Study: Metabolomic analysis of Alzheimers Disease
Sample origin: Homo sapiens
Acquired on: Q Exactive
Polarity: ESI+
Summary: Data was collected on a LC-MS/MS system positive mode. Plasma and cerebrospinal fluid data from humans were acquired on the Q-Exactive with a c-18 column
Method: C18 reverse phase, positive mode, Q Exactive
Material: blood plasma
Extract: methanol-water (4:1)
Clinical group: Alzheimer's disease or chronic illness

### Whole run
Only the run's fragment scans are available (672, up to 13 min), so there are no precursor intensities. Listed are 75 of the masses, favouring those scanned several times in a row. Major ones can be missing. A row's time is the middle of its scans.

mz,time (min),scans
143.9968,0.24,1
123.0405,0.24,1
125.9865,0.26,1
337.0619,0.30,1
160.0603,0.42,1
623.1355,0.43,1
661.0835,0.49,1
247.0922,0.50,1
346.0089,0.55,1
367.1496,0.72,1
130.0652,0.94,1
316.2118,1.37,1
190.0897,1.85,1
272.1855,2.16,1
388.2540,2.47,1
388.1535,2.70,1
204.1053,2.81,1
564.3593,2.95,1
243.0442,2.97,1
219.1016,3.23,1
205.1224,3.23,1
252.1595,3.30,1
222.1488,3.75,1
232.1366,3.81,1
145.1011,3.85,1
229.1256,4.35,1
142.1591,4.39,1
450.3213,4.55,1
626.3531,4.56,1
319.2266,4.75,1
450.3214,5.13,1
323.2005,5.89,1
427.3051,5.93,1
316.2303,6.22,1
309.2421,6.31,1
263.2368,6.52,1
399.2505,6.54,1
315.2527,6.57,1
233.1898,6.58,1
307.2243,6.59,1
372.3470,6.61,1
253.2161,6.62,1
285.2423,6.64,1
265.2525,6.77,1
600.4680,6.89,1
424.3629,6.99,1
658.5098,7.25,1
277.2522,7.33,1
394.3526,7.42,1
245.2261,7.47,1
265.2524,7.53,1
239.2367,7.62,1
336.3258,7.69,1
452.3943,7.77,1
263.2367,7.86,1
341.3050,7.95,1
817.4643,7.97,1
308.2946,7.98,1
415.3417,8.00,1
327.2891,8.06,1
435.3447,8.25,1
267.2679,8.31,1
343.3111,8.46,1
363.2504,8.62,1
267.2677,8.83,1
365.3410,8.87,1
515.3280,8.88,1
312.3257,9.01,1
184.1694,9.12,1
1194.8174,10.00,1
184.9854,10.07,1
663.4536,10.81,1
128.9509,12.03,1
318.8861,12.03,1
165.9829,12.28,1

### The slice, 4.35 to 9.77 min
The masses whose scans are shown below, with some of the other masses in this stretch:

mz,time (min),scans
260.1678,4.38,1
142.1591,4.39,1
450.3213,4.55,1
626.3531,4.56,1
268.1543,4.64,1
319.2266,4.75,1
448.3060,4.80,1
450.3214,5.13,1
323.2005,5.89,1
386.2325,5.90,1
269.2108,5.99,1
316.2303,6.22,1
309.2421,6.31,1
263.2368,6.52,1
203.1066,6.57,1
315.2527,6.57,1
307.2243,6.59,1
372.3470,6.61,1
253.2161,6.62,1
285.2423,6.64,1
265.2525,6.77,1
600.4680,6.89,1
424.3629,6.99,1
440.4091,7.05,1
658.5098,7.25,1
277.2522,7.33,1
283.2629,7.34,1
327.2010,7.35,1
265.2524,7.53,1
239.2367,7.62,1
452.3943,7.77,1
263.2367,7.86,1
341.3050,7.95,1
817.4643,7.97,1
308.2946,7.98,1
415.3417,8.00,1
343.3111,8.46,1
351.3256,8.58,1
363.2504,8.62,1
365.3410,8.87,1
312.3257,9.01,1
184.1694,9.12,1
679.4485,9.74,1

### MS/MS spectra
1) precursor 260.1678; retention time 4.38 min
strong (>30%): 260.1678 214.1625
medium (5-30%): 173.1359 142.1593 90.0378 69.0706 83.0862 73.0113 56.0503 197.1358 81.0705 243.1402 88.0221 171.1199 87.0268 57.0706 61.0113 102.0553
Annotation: Composition C13H26NO2S+; not identified further. Likely class: Carboxylic acids and derivatives.
Peak formulas, by exact mass:
  56.0503 C3H6N+
  57.0706 C4H9+
  61.0113 C2H5S+
  69.0706 C5H9+
  73.0113 C3H5S+
  81.0705 C6H9+
  83.0862 C6H11+
  87.0268 C4H7S+
  88.0221 C3H6NS+
  90.0378 C3H8NS+
  102.0553 C4H8NO2+
  142.1593 C9H20N+
  171.1199 C10H19S+ (loss of C3H7NO2)
  173.1359 C10H21S+ (loss of C3H5NO2)
  197.1358 C12H21S+ (loss of CH5NO2)
  214.1625 C12H24NS+ (loss of CH2O2)
  260.1678 precursor

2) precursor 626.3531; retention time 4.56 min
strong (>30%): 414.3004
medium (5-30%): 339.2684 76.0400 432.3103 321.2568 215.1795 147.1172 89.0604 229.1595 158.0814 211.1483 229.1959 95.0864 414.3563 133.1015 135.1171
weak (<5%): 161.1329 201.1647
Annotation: Likely formula C32H51NO11 ([M+H]+, ion C32H52NO11+). Likely class: Steroids and steroid derivatives.
Possible structures for C32H51NO11 [M+H]+ (probability):
  Glycochenodeoxycholic acid 3-glucuronide, CC(CCC(=O)NCC(=O)O)C1CCC2C3C(O)CC4CC(OC5OC(C(=O)O)C(O)C(O)C5O)CCC4(C)C3CCC12C: 0.17
  CC(CCC(=O)NCC(=O)O)C1CCC2C3CCC4CC(OC5OC(C(=O)O)C(O)C(O)C5O)CCC4(C)C3CC(O)C12C (in silico): 0.12
  something else: 0.71
Peak formulas, by exact mass:
  76.0400 C2H6NO2+
  89.0604 C4H9O2+
  95.0864 C7H11+
  133.1015 C10H13+
  135.1171 C10H15+
  147.1172 C11H15+
  158.0814 C7H12NO3+
  161.1329 C12H17+
  201.1647 C15H21+
  211.1483 C16H19+
  215.1795 C16H23+
  229.1595 C16H21O+
  229.1959 C17H25+
  339.2684 C24H35O+
  414.3004 C26H40NO3+

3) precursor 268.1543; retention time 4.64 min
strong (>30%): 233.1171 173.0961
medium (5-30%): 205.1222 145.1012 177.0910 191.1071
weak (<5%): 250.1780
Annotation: Likely formula C14H18O4 ([M+NH4]+, ion C14H22NO4+).
Possible structures for C14H18O4 [M+NH4]+ (probability):
  COC(=O)C(C)c1ccc(CC(C)C(=O)O)cc1 (in silico): 0.17
  something else: 0.83
Peak formulas, by exact mass:
  145.1012 C11H13+
  173.0961 C12H13O+
  177.0910 C11H13O2+ (loss of C3H9NO2)
  191.1071 C12H15O2+ (loss of C2H7NO2)
  205.1222 C13H17O2+ (loss of CH5NO2)
  233.1171 C14H17O3+ (loss of H2O + NH3)

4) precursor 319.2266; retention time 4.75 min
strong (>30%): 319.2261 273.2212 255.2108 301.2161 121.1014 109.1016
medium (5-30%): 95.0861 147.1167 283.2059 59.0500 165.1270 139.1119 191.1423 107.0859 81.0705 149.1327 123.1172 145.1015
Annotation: Likely formula C20H30O3 ([M+H]+, ion C20H31O3+). Likely class: Prenol lipids.
Possible structures (probability):
  Isosteviol, CC12CCC3C(CCC4C(C)(C(=O)O)CCCC34C)(CC1=O)C2 as [M+H]+: 0.23
  Steviol, C=C1CC23CCC4C(C)(C(=O)O)CCCC4(C)C2CCC1(O)C3 as [M+H]+: 0.12
  C=C1CCC2C(C)(C(=O)O)CCCC2(C)C1CCC(=CCO)CO as [M+H-H2O]+: 0.08
  something else: 0.57
Peak formulas, by exact mass:
  59.0500 C3H7O+
  81.0705 C6H9+
  95.0861 C7H11+
  107.0859 C8H11+
  109.1016 C8H13+
  121.1014 C9H13+
  123.1172 C9H15+
  139.1119 C9H15O+
  145.1015 C11H13+
  147.1167 C11H15+
  149.1327 C11H17+
  165.1270 C11H17O+
  255.2108 C19H27+ (loss of CH2O2 + H2O)
  273.2212 C19H29O+ (loss of CH2O2)
  283.2059 C20H27O+ (loss of 2 H2O)
  301.2161 C20H29O2+ (loss of H2O)
  319.2261 precursor

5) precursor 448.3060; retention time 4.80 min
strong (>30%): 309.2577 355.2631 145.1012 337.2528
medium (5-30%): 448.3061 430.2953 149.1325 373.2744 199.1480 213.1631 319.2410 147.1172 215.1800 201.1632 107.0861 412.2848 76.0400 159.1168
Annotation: Composition C26H42NO5+; not identified further. Likely class: Steroids and steroid derivatives.
Peak formulas, by exact mass:
  76.0400 C2H6NO2+
  107.0861 C8H11+
  145.1012 C11H13+
  147.1172 C11H15+
  149.1325 C11H17+
  159.1168 C12H15+
  199.1480 C15H19+
  215.1800 C16H23+
  309.2577 C23H33+
  337.2528 C24H33O+
  355.2631 C24H35O2+ (loss of C2H7NO3)
  373.2744 C24H37O3+ (loss of C2H5NO2)
  412.2848 C26H38NO3+ (loss of 2 H2O)
  430.2953 C26H40NO4+ (loss of H2O)
  448.3061 precursor

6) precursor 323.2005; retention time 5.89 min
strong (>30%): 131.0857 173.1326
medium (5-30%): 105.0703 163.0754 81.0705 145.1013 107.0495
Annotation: Composition C22H27O2+; not identified further.
Peak formulas, by exact mass:
  81.0705 C6H9+
  105.0703 C8H9+
  107.0495 C7H7O+
  131.0857 C10H11+
  145.1013 C11H13+
  163.0754 C10H11O2+
  173.1326 C13H17+

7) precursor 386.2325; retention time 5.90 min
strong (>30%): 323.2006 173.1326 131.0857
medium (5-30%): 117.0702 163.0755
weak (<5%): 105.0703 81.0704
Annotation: Composition C23H32NO4+; not identified further. Likely class: Prenol lipids.
Peak formulas, by exact mass:
  81.0704 C6H9+
  105.0703 C8H9+
  117.0702 C9H9+
  131.0857 C10H11+
  163.0755 C10H11O2+
  173.1326 C13H17+
  323.2006 C22H27O2+ (loss of CH5NO2)

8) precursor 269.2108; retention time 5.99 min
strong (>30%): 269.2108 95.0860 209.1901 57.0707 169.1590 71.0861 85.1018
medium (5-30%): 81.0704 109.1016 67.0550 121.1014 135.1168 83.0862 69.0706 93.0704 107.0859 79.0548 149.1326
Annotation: Composition C16H29O3+; not identified further.
Peak formulas, by exact mass:
  57.0707 C4H9+
  67.0550 C5H7+
  69.0706 C5H9+
  71.0861 C5H11+
  79.0548 C6H7+
  81.0704 C6H9+
  83.0862 C6H11+
  85.1018 C6H13+
  93.0704 C7H9+
  95.0860 C7H11+
  107.0859 C8H11+
  109.1016 C8H13+
  121.1014 C9H13+
  135.1168 C10H15+
  149.1326 C11H17+
  169.1590 C11H21O+
  209.1901 C14H25O+ (loss of C2H4O2)
  269.2108 precursor

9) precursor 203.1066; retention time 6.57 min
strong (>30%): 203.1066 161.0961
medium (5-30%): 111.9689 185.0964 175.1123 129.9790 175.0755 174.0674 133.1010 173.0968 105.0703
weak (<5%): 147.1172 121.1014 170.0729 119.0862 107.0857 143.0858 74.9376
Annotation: Composition C13H15O2+; not identified further.
Peak formulas, by exact mass:
  105.0703 C8H9+ (loss of C5H6O2)
  107.0857 C8H11+ (loss of C5H4O2)
  119.0862 C9H11+ (loss of C4H4O2)
  121.1014 C9H13+ (loss of C4H2O2)
  133.1010 C10H13+ (loss of C3H2O2)
  143.0858 C11H11+ (loss of C2H4O2)
  147.1172 C11H15+ (loss of C2O2)
  161.0961 C11H13O+ (loss of C2H2O)
  170.0729 C12H10O+•
  173.0968 C12H13O+ (loss of CH2O)
  174.0674 C11H10O2+•
  175.0755 C11H11O2+ (loss of C2H4)
  175.1123 C12H15O+ (loss of CO)
  185.0964 C13H13O+ (loss of H2O)
  203.1066 precursor

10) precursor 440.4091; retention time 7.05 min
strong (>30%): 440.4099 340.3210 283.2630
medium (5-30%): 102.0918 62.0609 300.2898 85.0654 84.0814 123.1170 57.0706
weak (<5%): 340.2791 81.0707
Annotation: Likely formula C27H53NO3 ([M+H]+, ion C27H54NO3+). Likely class: Fatty Acyls.
Possible structures for C27H53NO3 [M+H]+ (probability):
  CCCCCCCCCCCCCCCC(=O)OCCN1C(C)(C)CC(O)CC1(C)C (in silico): 0.20
  something else: 0.80
Peak formulas, by exact mass:
  57.0706 C4H9+
  62.0609 C2H8NO+
  81.0707 C6H9+
  84.0814 C5H10N+
  85.0654 C5H9O+
  102.0918 C5H12NO+
  123.1170 C9H15+
  283.2630 C18H35O2+
  300.2898 C18H38NO2+
  340.3210 C21H42NO2+
  440.4099 precursor

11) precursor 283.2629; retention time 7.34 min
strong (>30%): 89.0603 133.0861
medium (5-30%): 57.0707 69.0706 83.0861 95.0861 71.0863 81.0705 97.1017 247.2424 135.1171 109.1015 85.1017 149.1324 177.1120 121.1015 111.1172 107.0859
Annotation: Composition C18H35O2+; not identified further.
Peak formulas, by exact mass:
  57.0707 C4H9+
  69.0706 C5H9+
  71.0863 C5H11+
  81.0705 C6H9+
  83.0861 C6H11+
  85.1017 C6H13+
  95.0861 C7H11+
  97.1017 C7H13+
  107.0859 C8H11+
  109.1015 C8H13+
  111.1172 C8H15+
  121.1015 C9H13+
  135.1171 C10H15+
  149.1324 C11H17+
  247.2424 C18H31+ (loss of 2 H2O)

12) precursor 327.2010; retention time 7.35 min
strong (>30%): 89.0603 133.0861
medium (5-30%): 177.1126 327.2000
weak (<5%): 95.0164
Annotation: [M+H]+ of C14H30O8: heptaethylene glycol, OCCOCCOCCOCCOCCOCCOCCO, or an isomer much like it. Likely class: Organooxygen compounds.
Possible structures for C14H30O8 [M+H]+ (probability):
  heptaethylene glycol, OCCOCCOCCOCCOCCOCCOCCO: 0.48
  something else: 0.52
Peak formulas, by exact mass:
  89.0603 C4H9O2+
  133.0861 C6H13O3+
  177.1126 C8H17O4+
  327.2000 precursor

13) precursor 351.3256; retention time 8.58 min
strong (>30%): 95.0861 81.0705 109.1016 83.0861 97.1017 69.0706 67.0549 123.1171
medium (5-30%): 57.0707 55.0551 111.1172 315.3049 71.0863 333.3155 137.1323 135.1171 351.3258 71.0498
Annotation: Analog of FA 18:1; mass difference +68.0626, +C5H8. Formula C23H42O2, [M+H]+. The formula is firmer than the structure.
Peak formulas, by exact mass:
  55.0551 C4H7+
  57.0707 C4H9+
  67.0549 C5H7+
  69.0706 C5H9+
  71.0498 C4H7O+
  71.0863 C5H11+
  81.0705 C6H9+
  83.0861 C6H11+
  95.0861 C7H11+
  97.1017 C7H13+
  109.1016 C8H13+
  111.1172 C8H15+
  123.1171 C9H15+
  135.1171 C10H15+
  137.1323 C10H17+
  315.3049 C23H39+ (loss of 2 H2O)
  333.3155 C23H41O+ (loss of H2O)
  351.3258 precursor

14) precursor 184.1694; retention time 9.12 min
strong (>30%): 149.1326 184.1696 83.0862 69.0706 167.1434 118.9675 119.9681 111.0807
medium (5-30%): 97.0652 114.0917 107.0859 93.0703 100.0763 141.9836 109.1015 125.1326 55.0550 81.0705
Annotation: Composition C11H22NO+; not identified further.
Peak formulas, by exact mass:
  55.0550 C4H7+
  69.0706 C5H9+
  81.0705 C6H9+
  83.0862 C6H11+
  93.0703 C7H9+
  97.0652 C6H9O+ (loss of C5H13N)
  100.0763 C5H10NO+ (loss of C6H12)
  107.0859 C8H11+
  109.1015 C8H13+ (loss of C3H9NO)
  111.0807 C7H11O+ (loss of C4H11N)
  114.0917 C6H12NO+ (loss of C5H10)
  125.1326 C9H17+ (loss of C2H5NO)
  149.1326 C11H17+ (loss of H2O + NH3)
  167.1434 C11H19O+ (loss of NH3)
  184.1696 precursor

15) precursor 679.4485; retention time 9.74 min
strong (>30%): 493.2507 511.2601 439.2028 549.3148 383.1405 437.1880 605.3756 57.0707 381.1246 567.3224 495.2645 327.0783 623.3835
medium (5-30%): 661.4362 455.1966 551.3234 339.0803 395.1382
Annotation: Formula C34H56F2N8O4 ([M+H]+), rings plus double bonds: 10. No structure assigned.
Peak formulas, by exact mass:
  57.0707 C4H9+
  381.1246 C14H15F2N8O3+
  383.1405 C14H17F2N8O3+
  439.2028 C18H25F2N8O3+
  455.1966 C18H25F2N8O4+
  493.2507 C22H31F2N8O3+
  495.2645 C22H33F2N8O3+
  511.2601 C22H33F2N8O4+
  549.3148 C28H41F2N5O4+•
  567.3224 C26H41F2N8O4+
  605.3756 C30H47F2N8O3+ (loss of C4H10O)
  661.4362 C34H55F2N8O3+ (loss of H2O)

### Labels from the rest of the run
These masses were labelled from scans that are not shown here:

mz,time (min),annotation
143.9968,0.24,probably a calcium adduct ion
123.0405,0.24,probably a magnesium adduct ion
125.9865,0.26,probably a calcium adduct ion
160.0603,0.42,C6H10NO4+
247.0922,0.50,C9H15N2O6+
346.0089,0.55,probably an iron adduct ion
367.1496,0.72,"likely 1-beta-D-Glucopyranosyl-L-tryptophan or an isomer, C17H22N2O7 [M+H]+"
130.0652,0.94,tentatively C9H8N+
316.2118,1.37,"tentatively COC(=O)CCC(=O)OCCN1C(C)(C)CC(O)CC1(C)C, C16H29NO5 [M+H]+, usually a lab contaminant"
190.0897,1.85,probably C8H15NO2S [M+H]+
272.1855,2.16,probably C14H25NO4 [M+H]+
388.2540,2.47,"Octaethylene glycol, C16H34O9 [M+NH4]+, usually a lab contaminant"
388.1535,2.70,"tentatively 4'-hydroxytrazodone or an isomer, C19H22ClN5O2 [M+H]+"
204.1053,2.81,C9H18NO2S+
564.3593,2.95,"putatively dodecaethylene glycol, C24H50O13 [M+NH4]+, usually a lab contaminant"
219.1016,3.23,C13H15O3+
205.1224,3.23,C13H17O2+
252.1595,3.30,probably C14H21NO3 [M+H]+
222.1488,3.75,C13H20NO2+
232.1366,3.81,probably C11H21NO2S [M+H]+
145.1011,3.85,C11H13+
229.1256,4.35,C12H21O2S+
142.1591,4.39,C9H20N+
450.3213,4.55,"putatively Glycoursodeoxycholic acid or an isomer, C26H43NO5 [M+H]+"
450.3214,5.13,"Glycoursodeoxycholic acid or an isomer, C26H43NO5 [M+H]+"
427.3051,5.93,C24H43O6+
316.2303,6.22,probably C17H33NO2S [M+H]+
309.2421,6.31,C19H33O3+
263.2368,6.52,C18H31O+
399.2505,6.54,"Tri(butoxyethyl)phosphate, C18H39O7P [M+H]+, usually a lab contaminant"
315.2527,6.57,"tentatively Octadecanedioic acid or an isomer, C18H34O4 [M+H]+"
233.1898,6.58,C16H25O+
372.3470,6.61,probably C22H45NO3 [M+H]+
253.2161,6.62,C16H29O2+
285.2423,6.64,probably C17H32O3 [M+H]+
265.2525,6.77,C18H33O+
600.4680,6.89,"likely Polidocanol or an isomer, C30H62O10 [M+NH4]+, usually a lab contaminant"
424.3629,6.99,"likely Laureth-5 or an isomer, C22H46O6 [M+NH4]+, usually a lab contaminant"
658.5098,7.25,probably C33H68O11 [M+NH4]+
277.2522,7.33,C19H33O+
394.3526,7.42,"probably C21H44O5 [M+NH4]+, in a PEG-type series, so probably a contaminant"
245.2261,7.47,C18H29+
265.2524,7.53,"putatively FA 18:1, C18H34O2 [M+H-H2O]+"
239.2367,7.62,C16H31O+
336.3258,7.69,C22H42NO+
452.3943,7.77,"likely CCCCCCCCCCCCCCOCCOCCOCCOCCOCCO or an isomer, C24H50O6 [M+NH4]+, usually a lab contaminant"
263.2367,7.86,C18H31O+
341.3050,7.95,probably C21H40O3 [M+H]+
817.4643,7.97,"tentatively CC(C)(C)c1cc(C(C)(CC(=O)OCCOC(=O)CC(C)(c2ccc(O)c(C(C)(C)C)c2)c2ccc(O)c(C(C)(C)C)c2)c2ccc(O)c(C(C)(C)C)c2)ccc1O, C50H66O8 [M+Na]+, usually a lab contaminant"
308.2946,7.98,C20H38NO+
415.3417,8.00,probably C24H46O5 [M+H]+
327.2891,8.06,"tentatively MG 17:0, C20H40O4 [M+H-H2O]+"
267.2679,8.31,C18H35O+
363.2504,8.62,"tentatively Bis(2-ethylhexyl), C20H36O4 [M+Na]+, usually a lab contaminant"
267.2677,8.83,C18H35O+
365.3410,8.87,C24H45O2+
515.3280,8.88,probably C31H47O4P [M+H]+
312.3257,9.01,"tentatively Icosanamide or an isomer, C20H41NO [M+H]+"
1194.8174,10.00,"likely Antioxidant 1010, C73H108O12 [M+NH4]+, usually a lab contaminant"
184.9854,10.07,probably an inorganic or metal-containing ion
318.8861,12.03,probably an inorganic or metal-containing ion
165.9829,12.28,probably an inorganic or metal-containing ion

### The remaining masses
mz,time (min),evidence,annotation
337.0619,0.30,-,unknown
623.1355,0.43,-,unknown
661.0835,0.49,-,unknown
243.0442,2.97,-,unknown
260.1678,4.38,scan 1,C13H26NO2S+
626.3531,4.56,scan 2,probably C32H51NO11 [M+H]+
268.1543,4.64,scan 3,probably C14H18O4 [M+NH4]+
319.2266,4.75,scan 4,probably C20H30O3 [M+H]+
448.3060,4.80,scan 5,C26H42NO5+
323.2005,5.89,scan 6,C22H27O2+
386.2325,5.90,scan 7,C23H32NO4+
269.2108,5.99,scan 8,C16H29O3+
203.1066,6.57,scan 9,C13H15O2+
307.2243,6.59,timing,probably [M+Na]+ of the molecule that gives 285.2423 (C17H32O3)
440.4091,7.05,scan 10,probably C27H53NO3 [M+H]+
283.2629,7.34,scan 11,C18H35O2+
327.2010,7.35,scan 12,"heptaethylene glycol or an isomer, C14H30O8 [M+H]+, usually a lab contaminant"
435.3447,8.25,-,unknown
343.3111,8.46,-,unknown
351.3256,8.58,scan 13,probably C23H42O2 [M+H]+
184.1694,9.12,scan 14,C11H22NO+
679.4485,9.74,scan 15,probably C34H56F2N8O4 [M+H]+
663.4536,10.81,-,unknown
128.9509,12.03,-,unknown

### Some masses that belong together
- At 6.64 min, 2 masses probably come from one molecule, C17H32O3: 285.2423 [M+H]+ and 307.2243 [M+Na]+.